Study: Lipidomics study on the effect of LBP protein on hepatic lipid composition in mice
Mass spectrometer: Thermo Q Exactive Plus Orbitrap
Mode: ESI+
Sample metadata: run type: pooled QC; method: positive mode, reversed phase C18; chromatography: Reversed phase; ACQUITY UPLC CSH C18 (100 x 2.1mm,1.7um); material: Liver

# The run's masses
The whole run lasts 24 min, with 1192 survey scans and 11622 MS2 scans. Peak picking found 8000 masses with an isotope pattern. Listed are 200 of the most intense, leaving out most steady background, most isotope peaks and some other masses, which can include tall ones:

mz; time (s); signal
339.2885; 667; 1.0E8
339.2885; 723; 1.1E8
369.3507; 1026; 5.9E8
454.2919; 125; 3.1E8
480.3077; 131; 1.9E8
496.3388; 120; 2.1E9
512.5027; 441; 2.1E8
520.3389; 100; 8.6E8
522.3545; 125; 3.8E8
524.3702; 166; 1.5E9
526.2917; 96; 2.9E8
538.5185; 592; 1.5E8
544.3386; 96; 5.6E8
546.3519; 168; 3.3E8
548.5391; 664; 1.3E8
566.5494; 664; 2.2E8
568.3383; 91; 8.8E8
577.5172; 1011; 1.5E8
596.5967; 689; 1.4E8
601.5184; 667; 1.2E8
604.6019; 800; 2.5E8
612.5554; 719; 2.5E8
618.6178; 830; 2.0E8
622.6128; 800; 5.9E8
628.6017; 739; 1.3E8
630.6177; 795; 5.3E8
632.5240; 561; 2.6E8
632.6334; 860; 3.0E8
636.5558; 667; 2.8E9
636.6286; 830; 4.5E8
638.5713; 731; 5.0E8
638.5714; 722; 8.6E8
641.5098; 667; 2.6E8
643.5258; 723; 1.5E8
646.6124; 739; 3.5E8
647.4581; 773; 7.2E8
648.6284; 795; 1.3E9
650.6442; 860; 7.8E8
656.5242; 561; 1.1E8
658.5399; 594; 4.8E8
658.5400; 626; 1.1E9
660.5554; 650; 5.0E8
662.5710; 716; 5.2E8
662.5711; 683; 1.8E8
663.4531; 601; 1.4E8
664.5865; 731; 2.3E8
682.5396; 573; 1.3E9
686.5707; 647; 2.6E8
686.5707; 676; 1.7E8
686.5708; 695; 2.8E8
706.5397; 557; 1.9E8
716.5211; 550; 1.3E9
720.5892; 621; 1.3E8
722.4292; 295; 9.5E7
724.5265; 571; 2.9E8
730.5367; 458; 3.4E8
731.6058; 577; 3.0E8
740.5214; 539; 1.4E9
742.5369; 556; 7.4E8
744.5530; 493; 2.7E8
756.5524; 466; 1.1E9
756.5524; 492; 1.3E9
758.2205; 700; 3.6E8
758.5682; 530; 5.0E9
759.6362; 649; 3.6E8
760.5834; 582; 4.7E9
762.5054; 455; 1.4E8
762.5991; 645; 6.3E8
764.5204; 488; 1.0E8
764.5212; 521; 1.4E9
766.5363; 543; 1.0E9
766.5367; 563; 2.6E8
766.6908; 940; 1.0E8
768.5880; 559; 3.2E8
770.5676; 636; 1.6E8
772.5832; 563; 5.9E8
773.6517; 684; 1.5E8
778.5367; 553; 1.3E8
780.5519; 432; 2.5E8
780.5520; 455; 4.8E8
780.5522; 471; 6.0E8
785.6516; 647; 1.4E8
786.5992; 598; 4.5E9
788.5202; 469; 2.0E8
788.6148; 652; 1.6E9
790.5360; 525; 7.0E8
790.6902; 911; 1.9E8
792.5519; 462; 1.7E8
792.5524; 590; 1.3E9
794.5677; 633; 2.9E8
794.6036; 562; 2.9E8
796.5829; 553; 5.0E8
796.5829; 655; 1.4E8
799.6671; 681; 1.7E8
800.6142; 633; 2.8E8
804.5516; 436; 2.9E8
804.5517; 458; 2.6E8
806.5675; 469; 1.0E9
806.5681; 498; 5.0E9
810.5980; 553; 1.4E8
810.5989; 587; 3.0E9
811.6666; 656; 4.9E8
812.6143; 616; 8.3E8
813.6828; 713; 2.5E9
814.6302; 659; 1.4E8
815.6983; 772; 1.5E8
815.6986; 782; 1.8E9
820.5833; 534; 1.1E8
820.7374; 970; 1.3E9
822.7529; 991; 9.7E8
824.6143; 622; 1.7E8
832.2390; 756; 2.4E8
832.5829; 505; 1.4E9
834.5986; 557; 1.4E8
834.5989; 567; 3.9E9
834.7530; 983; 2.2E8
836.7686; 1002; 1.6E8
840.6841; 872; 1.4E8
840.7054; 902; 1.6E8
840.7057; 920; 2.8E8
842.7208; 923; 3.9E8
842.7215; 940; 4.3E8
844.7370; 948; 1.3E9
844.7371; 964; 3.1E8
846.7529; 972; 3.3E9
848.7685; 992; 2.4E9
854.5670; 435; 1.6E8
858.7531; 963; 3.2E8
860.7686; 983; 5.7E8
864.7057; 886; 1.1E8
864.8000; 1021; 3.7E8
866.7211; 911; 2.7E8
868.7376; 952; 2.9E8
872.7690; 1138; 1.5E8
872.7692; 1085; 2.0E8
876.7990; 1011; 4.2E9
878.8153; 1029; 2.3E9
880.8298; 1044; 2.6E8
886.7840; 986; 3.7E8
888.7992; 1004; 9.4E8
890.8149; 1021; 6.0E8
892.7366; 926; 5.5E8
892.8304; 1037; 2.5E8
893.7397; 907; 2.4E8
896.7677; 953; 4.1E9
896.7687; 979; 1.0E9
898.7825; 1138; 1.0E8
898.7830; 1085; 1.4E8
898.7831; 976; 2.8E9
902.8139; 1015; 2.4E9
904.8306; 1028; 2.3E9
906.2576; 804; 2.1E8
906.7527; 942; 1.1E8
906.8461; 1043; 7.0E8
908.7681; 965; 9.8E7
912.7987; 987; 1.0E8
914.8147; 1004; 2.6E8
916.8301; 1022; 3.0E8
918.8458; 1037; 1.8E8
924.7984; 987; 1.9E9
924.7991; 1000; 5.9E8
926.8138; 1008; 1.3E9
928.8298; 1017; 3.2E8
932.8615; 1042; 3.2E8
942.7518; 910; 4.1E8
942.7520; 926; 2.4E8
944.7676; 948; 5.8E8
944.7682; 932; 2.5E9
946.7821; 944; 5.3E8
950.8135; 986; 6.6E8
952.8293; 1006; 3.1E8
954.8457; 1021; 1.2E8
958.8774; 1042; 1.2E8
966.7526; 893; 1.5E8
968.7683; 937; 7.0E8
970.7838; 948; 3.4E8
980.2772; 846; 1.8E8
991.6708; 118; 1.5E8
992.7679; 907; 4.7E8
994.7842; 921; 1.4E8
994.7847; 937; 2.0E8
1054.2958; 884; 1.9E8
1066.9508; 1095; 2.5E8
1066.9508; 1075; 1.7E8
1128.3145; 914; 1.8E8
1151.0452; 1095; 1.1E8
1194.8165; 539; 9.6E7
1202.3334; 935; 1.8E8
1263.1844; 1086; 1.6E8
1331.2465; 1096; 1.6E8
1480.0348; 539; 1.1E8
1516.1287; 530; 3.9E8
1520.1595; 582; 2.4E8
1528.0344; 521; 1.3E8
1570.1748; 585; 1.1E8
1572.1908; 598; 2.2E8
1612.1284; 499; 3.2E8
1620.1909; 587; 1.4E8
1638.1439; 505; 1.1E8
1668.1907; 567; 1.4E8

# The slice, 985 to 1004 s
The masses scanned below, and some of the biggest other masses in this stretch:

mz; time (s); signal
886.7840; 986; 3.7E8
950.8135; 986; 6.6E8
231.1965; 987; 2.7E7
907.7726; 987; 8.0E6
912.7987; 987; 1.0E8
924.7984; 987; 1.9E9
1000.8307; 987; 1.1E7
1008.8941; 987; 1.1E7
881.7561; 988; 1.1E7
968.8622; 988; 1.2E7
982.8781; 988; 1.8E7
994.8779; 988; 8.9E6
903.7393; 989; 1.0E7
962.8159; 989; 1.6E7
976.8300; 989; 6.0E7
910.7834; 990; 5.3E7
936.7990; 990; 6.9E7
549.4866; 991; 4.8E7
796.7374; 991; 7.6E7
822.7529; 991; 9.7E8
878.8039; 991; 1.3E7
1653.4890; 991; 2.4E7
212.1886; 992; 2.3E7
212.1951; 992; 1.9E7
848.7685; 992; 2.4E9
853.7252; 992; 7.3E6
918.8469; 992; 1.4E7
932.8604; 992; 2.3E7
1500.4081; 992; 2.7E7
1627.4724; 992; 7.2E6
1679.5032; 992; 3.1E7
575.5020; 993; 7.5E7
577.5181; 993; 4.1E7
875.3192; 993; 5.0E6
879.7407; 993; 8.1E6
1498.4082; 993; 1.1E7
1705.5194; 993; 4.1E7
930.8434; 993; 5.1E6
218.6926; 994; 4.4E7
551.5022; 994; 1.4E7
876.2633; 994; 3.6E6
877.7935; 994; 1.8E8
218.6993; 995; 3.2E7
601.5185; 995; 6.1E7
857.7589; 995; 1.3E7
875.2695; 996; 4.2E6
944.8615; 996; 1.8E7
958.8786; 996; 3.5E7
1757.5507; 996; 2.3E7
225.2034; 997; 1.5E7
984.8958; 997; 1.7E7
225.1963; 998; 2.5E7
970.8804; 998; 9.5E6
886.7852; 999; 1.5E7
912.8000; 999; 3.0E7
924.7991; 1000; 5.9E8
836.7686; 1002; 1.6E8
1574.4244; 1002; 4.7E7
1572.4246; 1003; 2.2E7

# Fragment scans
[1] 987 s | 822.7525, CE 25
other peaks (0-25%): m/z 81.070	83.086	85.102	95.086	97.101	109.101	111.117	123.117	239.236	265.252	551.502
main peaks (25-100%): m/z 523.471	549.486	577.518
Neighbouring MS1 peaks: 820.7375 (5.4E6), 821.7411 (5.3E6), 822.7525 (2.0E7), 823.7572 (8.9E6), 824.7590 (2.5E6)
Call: Level 3: TG 48:1 | C51H96O6 | [M+NH4]+.
Peak formulas, by exact mass: m/z 577.518 C37H69O4+; m/z 549.486 C35H65O4+; m/z 523.471 C33H63O4+; m/z 265.252 C18H33O+; m/z 239.236 C16H31O+; m/z 123.117 C9H15+; m/z 111.117 C8H15+; m/z 109.101 C8H13+; m/z 97.101 C7H13+; m/z 95.086 C7H11+; m/z 85.102 C6H13+; m/z 83.086 C6H11+; m/z 81.070 C6H9+

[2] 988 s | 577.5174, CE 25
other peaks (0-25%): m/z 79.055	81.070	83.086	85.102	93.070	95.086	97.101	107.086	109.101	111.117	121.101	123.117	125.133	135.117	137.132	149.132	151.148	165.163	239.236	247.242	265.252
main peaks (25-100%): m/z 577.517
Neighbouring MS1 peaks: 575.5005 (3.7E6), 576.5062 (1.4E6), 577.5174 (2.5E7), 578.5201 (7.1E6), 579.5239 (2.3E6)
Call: Ion formula C37H69O4+; adduct and structure open. Likely class: Glycerolipids.
Peak formulas, by exact mass: m/z 577.517 precursor; m/z 265.252 C18H33O+; m/z 247.242 C18H31+; m/z 165.163 C12H21+; m/z 151.148 C11H19+; m/z 149.132 C11H17+; m/z 137.132 C10H17+; m/z 135.117 C10H15+; m/z 125.133 C9H17+; m/z 123.117 C9H15+; m/z 121.101 C9H13+; m/z 111.117 C8H15+; m/z 109.101 C8H13+; m/z 107.086 C8H11+; m/z 97.101 C7H13+; m/z 95.086 C7H11+; m/z 93.070 C7H9+; m/z 85.102 C6H13+; m/z 83.086 C6H11+; m/z 81.070 C6H9+; m/z 79.055 C6H7+

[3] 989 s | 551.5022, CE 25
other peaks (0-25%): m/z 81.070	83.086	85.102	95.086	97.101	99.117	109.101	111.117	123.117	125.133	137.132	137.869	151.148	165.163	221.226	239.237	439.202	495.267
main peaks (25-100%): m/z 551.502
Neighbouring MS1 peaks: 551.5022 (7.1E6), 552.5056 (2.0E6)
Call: Ion formula C35H67O4+; adduct and structure open.
Peak formulas, by exact mass: m/z 551.502 precursor; m/z 239.237 C16H31O+; m/z 221.226 C16H29+; m/z 165.163 C12H21+; m/z 151.148 C11H19+; m/z 137.132 C10H17+; m/z 125.133 C9H17+; m/z 123.117 C9H15+; m/z 111.117 C8H15+; m/z 109.101 C8H13+; m/z 99.117 C7H15+; m/z 97.101 C7H13+; m/z 95.086 C7H11+; m/z 85.102 C6H13+; m/z 83.086 C6H11+; m/z 81.070 C6H9+

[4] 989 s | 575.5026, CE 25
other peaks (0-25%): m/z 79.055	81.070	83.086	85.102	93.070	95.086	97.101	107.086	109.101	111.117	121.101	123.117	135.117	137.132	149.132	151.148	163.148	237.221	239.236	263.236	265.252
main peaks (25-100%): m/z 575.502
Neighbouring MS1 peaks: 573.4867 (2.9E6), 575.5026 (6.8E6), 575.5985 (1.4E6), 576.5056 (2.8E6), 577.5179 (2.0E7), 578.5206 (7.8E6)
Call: Ion formula C37H67O4+; adduct and structure open.
Peak formulas, by exact mass: m/z 575.502 precursor; m/z 265.252 C18H33O+; m/z 239.236 C16H31O+; m/z 237.221 C16H29O+; m/z 163.148 C12H19+; m/z 151.148 C11H19+; m/z 149.132 C11H17+; m/z 137.132 C10H17+; m/z 135.117 C10H15+; m/z 123.117 C9H15+; m/z 121.101 C9H13+; m/z 111.117 C8H15+; m/z 109.101 C8H13+; m/z 107.086 C8H11+; m/z 97.101 C7H13+; m/z 95.086 C7H11+; m/z 93.070 C7H9+; m/z 85.102 C6H13+; m/z 83.086 C6H11+; m/z 81.070 C6H9+; m/z 79.055 C6H7+

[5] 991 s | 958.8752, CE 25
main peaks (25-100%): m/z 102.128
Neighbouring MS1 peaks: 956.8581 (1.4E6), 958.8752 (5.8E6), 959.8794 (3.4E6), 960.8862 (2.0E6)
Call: Best ion formula, uncertain: C61H116NO6+. This scan alone may not settle the call.

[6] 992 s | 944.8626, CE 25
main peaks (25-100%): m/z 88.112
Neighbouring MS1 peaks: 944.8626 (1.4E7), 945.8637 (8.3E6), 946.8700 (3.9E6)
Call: Best ion formula, uncertain: C60H114NO6+.

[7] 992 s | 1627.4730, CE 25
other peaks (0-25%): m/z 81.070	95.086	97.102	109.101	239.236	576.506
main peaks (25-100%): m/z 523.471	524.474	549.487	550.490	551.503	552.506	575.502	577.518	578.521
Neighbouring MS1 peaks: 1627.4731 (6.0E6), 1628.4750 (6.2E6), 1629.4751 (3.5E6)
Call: Elutes with scan 1, and the two masses fit one molecule, C51H96O6, as [M+NH4]+ there and [2M+NH4]+ here. The ion is then C102H196NO12+.

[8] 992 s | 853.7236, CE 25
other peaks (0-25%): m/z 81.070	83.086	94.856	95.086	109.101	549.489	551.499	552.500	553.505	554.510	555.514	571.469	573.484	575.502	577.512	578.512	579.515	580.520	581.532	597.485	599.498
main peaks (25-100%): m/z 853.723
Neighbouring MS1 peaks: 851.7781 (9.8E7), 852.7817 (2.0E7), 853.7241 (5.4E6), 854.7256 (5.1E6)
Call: Best ion formula, uncertain: C53H98NaO6+.
Peak formulas, by exact mass: m/z 853.723 precursor; m/z 597.485 C37H66NaO4+; m/z 581.532 C40H69O2+; m/z 580.520 C38H69NaO2+•; m/z 573.484 C35H66NaO4+; m/z 571.469 C35H64NaO4+; m/z 109.101 C8H13+; m/z 95.086 C7H11+; m/z 83.086 C6H11+; m/z 81.070 C6H9+

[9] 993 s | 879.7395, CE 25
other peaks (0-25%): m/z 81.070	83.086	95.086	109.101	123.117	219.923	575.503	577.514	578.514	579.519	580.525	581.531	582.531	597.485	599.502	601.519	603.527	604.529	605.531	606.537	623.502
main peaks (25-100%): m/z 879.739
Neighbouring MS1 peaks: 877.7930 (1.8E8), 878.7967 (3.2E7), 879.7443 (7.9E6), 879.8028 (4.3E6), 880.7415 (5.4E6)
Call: Likely formula C55H100O6 ([M+Na]+, ion C55H100NaO6+).
Peak formulas, by exact mass: m/z 879.739 precursor; m/z 623.502 C39H68NaO4+; m/z 606.537 C40H71NaO2+•; m/z 599.502 C37H68NaO4+; m/z 597.485 C37H66NaO4+; m/z 581.531 C40H69O2+; m/z 580.525 C40H68O2+•; m/z 123.117 C9H15+; m/z 109.101 C8H13+; m/z 95.086 C7H11+; m/z 83.086 C6H11+; m/z 81.070 C6H9+

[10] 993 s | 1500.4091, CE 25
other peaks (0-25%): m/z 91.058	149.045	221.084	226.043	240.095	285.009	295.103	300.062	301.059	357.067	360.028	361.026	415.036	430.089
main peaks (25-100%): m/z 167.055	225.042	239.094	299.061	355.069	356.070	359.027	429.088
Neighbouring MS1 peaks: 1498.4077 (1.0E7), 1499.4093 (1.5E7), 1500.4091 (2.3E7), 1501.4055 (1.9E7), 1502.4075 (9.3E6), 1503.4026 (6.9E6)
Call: Likely siloxane background ion.

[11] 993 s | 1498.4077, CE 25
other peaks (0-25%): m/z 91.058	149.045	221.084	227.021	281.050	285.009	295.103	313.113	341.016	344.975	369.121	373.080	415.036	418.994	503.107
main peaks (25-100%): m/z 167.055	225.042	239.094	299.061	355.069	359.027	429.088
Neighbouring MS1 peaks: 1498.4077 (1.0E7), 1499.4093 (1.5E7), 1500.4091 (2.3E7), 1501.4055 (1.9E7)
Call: Likely siloxane background ion.

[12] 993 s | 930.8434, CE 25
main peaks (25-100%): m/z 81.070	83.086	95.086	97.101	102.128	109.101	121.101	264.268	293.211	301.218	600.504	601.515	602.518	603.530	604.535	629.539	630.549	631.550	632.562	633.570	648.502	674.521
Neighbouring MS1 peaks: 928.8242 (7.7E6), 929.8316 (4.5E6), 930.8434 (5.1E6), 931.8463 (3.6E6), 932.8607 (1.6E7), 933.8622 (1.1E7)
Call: Best ion formula, uncertain: C59H112NO6+.
Peak formulas, by exact mass: m/z 633.570 C40H75NO4+•; m/z 632.562 C40H74NO4+; m/z 630.549 C40H72NO4+; m/z 629.539 C40H71NO4+•; m/z 602.518 C38H68NO4+; m/z 301.218 C20H29O2+; m/z 293.211 C18H29O3+; m/z 264.268 C18H34N+; m/z 121.101 C9H13+; m/z 109.101 C8H13+; m/z 97.101 C7H13+; m/z 95.086 C7H11+; m/z 83.086 C6H11+; m/z 81.070 C6H9+

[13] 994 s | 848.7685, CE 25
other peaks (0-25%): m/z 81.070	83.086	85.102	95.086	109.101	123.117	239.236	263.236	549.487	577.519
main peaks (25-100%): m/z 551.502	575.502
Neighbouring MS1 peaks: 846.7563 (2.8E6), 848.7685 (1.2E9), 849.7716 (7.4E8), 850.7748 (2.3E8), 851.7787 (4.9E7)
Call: Lipid: TG 50:2 (C53H98O6, [M+NH4]+).
Peak formulas, by exact mass: m/z 577.519 C37H69O4+; m/z 575.502 C37H67O4+; m/z 551.502 C35H67O4+; m/z 549.487 C35H65O4+; m/z 123.117 C9H15+; m/z 109.101 C8H13+; m/z 95.086 C7H11+; m/z 85.102 C6H13+; m/z 83.086 C6H11+; m/z 81.070 C6H9+

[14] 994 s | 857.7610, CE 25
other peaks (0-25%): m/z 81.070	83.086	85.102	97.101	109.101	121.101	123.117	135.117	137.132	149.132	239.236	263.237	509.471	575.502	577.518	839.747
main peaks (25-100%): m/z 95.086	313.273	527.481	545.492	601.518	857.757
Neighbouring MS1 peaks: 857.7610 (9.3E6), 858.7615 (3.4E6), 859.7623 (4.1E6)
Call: Likely formula C55H100O6 ([M+H]+, ion C55H101O6+).
Peak formulas, by exact mass: m/z 857.757 precursor; m/z 839.747 C55H99O5+ (H2O lost); m/z 601.518 C39H69O4+; m/z 577.518 C37H69O4+; m/z 575.502 C37H67O4+; m/z 545.492 C36H65O3+; m/z 527.481 C36H63O2+; m/z 509.471 C36H61O+; m/z 313.273 C19H37O3+; m/z 263.237 C18H31O+; m/z 239.236 C16H31O+; m/z 149.132 C11H17+; m/z 137.132 C10H17+; m/z 135.117 C10H15+; m/z 123.117 C9H15+; m/z 121.101 C9H13+; m/z 109.101 C8H13+; m/z 97.101 C7H13+; m/z 95.086 C7H11+; m/z 85.102 C6H13+; m/z 83.086 C6H11+; m/z 81.070 C6H9+

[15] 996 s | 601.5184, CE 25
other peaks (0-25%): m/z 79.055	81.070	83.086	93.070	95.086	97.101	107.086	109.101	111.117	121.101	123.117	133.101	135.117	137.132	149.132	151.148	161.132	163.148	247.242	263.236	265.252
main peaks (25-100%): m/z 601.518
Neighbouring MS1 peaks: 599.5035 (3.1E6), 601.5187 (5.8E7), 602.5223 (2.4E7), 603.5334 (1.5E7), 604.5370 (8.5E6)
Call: Ion formula C39H69O4+; adduct and structure open.
Peak formulas, by exact mass: m/z 601.518 precursor; m/z 265.252 C18H33O+; m/z 263.236 C18H31O+; m/z 247.242 C18H31+; m/z 163.148 C12H19+; m/z 161.132 C12H17+; m/z 151.148 C11H19+; m/z 149.132 C11H17+; m/z 137.132 C10H17+; m/z 135.117 C10H15+; m/z 133.101 C10H13+; m/z 123.117 C9H15+; m/z 121.101 C9H13+; m/z 111.117 C8H15+; m/z 109.101 C8H13+; m/z 107.086 C8H11+; m/z 97.101 C7H13+; m/z 95.086 C7H11+; m/z 93.070 C7H9+; m/z 83.086 C6H11+; m/z 81.070 C6H9+; m/z 79.055 C6H7+

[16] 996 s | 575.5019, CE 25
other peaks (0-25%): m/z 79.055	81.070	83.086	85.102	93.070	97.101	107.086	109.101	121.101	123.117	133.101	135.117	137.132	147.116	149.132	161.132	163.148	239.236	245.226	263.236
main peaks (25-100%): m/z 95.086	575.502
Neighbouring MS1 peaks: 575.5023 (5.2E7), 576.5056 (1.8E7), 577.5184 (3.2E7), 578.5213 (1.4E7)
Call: Ion formula C37H67O4+; adduct and structure open.
Peak formulas, by exact mass: m/z 575.502 precursor; m/z 263.236 C18H31O+; m/z 245.226 C18H29+; m/z 239.236 C16H31O+; m/z 163.148 C12H19+; m/z 161.132 C12H17+; m/z 149.132 C11H17+; m/z 147.116 C11H15+; m/z 137.132 C10H17+; m/z 135.117 C10H15+; m/z 133.101 C10H13+; m/z 123.117 C9H15+; m/z 121.101 C9H13+; m/z 109.101 C8H13+; m/z 107.086 C8H11+; m/z 97.101 C7H13+; m/z 95.086 C7H11+; m/z 93.070 C7H9+; m/z 85.102 C6H13+; m/z 83.086 C6H11+; m/z 81.070 C6H9+; m/z 79.055 C6H7+

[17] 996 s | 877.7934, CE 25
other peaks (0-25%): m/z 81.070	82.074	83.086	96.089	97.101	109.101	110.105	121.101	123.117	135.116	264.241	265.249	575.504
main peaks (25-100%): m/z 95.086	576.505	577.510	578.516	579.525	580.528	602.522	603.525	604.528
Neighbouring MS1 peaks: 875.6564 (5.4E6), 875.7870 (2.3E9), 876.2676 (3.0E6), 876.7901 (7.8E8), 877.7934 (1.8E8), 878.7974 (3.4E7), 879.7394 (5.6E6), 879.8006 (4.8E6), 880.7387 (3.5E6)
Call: Best ion formula, uncertain: C54H105N2O6+. This ion alone may not settle the call.
Peak formulas, by exact mass: m/z 603.525 C38H69NO4+•; m/z 578.516 C36H68NO4+; m/z 577.510 C36H67NO4+•; m/z 575.504 C37H67O4+; m/z 135.116 C10H15+; m/z 123.117 C9H15+; m/z 121.101 C9H13+; m/z 109.101 C8H13+; m/z 97.101 C7H13+; m/z 95.086 C7H11+; m/z 83.086 C6H11+; m/z 81.070 C6H9+

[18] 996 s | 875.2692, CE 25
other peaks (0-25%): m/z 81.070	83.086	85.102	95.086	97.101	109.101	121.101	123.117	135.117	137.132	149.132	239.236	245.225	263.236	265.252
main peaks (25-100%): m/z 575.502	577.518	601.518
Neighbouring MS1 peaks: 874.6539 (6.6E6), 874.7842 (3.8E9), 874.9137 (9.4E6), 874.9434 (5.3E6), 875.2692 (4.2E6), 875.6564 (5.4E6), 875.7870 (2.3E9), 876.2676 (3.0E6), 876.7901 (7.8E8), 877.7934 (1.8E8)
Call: By mass alone: 149.132 C11H17+, 135.117 C10H15+, 123.117 C9H15+, 121.101 C9H13+, 109.101 C8H13+, 97.101 C7H13+, 95.086 C7H11+, 83.086 C6H11+, 81.070 C6H9+. No confident formula. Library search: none. The spectrum may be mixed.

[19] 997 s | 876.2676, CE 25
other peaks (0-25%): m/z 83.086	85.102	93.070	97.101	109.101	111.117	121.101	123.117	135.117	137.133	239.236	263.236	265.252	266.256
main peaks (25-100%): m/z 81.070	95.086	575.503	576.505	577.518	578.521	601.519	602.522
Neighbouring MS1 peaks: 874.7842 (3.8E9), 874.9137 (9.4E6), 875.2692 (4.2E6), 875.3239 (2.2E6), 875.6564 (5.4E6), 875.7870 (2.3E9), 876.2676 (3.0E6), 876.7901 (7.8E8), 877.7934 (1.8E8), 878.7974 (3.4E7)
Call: By mass alone: 137.133 C10H17+, 135.117 C10H15+, 123.117 C9H15+, 121.101 C9H13+, 111.117 C8H15+, 109.101 C8H13+, 97.101 C7H13+, 95.086 C7H11+, 93.070 C7H9+, 85.102 C6H13+, 83.086 C6H11+, 81.070 C6H9+. No confident formula. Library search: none. The spectrum may be mixed.

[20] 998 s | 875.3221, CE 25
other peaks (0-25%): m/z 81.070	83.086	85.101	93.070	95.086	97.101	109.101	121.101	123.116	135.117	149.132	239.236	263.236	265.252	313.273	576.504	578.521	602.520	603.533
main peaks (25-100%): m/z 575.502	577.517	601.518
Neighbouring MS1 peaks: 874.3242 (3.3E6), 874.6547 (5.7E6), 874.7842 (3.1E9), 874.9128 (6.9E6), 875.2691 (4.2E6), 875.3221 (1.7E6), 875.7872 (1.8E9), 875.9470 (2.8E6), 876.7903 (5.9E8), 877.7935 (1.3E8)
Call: By mass alone: 135.117 C10H15+, 123.116 C9H15+, 121.101 C9H13+, 109.101 C8H13+, 97.101 C7H13+, 95.086 C7H11+, 93.070 C7H9+, 85.101 C6H13+, 83.086 C6H11+, 81.070 C6H9+. No confident formula. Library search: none. The spectrum may be mixed.

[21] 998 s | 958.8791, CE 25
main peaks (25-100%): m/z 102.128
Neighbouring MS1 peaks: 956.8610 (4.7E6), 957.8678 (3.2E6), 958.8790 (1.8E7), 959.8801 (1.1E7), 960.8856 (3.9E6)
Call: Best ion formula, uncertain: C61H116NO6+. This scan alone may not settle the call.

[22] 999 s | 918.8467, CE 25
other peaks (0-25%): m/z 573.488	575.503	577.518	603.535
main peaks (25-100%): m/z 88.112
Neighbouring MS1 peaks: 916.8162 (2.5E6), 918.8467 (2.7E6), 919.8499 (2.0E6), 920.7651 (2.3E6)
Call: Best ion formula, uncertain: C58H112NO6+.
Peak formulas, by exact mass: m/z 603.535 C39H71O4+; m/z 577.518 C37H69O4+; m/z 575.503 C37H67O4+

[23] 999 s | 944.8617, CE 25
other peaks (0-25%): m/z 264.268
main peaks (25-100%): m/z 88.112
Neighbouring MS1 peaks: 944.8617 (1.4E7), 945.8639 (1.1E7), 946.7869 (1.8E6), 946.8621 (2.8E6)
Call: Best ion formula, uncertain: C60H114NO6+. Likely class: Glycerolipids.
Peak formulas, by exact mass: m/z 264.268 C18H34N+

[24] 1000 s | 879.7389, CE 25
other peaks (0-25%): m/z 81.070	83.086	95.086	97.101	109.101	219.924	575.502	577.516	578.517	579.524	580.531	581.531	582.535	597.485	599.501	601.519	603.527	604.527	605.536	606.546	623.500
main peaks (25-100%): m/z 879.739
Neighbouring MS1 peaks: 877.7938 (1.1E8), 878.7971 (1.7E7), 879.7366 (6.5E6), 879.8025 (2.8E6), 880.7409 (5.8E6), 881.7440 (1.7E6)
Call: Ion formula C55H100NaO6+; adduct and structure open. Likely class: Glycerolipids. This scan alone may not settle the call.
Peak formulas, by exact mass: m/z 879.739 precursor; m/z 623.500 C39H68NaO4+; m/z 599.501 C37H68NaO4+; m/z 597.485 C37H66NaO4+; m/z 577.516 C35H70NaO4+; m/z 109.101 C8H13+; m/z 97.101 C7H13+; m/z 95.086 C7H11+; m/z 83.086 C6H11+; m/z 81.070 C6H9+

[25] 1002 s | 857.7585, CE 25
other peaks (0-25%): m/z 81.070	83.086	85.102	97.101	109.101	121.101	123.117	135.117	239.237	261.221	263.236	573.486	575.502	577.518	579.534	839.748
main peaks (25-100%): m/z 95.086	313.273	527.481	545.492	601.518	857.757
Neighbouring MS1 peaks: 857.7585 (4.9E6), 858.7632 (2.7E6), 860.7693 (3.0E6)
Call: Likely formula C55H100O6 ([M+H]+, ion C55H101O6+).
Peak formulas, by exact mass: m/z 857.757 precursor; m/z 839.748 C55H99O5+ (H2O lost); m/z 601.518 C39H69O4+; m/z 579.534 C37H71O4+; m/z 577.518 C37H69O4+; m/z 575.502 C37H67O4+; m/z 573.486 C37H65O4+; m/z 545.492 C36H65O3+; m/z 527.481 C36H63O2+; m/z 313.273 C19H37O3+; m/z 261.221 C18H29O+; m/z 239.237 C16H31O+; m/z 135.117 C10H15+; m/z 123.117 C9H15+; m/z 121.101 C9H13+; m/z 109.101 C8H13+; m/z 97.101 C7H13+; m/z 95.086 C7H11+; m/z 85.102 C6H13+; m/z 83.086 C6H11+; m/z 81.070 C6H9+

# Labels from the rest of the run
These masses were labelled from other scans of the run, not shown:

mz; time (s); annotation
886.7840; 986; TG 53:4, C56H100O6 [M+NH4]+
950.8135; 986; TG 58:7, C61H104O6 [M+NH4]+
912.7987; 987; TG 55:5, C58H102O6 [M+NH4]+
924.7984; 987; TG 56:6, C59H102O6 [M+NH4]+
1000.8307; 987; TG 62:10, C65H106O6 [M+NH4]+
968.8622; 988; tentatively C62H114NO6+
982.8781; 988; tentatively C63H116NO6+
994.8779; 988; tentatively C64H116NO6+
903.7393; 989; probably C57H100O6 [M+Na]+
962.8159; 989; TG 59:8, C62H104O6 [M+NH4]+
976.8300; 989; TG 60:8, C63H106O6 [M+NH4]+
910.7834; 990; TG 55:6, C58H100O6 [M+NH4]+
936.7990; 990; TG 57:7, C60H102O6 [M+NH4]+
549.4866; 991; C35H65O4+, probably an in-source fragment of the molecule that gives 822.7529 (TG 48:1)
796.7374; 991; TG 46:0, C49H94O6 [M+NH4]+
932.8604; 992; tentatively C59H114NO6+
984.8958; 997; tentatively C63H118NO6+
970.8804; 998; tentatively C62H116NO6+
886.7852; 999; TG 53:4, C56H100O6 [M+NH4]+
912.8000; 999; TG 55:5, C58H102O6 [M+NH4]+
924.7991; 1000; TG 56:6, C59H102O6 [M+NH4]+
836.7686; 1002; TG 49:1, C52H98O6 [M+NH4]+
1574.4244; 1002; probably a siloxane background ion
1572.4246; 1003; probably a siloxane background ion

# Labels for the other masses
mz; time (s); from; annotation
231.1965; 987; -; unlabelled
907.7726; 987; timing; probably [M+H]+ of the molecule that gives 924.7984 (TG 56:6)
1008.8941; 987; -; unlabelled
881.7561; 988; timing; probably [M+H]+ of the molecule that gives 903.7393 (C57H100O6)
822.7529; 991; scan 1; TG 48:1, C51H96O6 [M+NH4]+
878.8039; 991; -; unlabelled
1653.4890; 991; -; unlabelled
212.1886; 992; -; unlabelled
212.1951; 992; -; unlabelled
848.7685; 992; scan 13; TG 50:2, C53H98O6 [M+NH4]+
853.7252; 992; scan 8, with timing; probably [M+Na]+ of the molecule that gives 848.7685 (TG 50:2)
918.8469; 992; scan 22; tentatively C58H112NO6+
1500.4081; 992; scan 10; probably a siloxane background ion
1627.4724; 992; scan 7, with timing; probably [2M+NH4]+ of the molecule that gives 822.7529 (TG 48:1)
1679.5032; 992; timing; probably [2M+NH4]+ of the molecule that gives 848.7685 (TG 50:2)
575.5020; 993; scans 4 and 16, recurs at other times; C37H67O4+ (perhaps background, or a peak's tail)
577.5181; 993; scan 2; C37H69O4+
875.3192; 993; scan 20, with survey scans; probably an isotope peak of 874.3122
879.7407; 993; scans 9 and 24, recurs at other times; probably C55H100O6 [M+Na]+ (perhaps background, or a peak's tail)
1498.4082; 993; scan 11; probably a siloxane background ion
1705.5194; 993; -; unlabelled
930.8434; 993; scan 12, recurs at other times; tentatively C59H112NO6+ (perhaps background, or a peak's tail)
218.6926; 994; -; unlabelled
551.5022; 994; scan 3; C35H67O4+
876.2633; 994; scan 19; unlabelled
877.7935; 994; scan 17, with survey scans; probably an isotope peak of 874.7841, and not the ion that its scan alone suggests
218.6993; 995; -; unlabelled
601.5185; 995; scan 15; C39H69O4+
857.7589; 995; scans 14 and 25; probably C55H100O6 [M+H]+
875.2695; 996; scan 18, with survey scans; probably an isotope peak of 874.9415
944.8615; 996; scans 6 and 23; tentatively C60H114NO6+
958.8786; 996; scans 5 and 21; tentatively C61H116NO6+
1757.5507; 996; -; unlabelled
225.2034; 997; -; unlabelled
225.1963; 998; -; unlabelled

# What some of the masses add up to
- At 987 s, 2 masses probably come from one molecule, TG 56:6 (C59H102O6): 924.7984 [M+NH4]+ and 907.7726 [M+H]+.
- At 989 s, 2 masses probably come from one molecule, C57H100O6: 903.7393 [M+Na]+ and 881.7561 [M+H]+.
- At 991 s, 3 masses probably come from one molecule, TG 48:1 (C51H96O6): 822.7529 [M+NH4]+, 1627.4724 [2M+NH4]+ and 549.4866 fragment.
- At 992 s, 3 masses probably come from one molecule, TG 50:2 (C53H98O6): 848.7685 [M+NH4]+, 853.7252 [M+Na]+ and 1679.5032 [2M+NH4]+.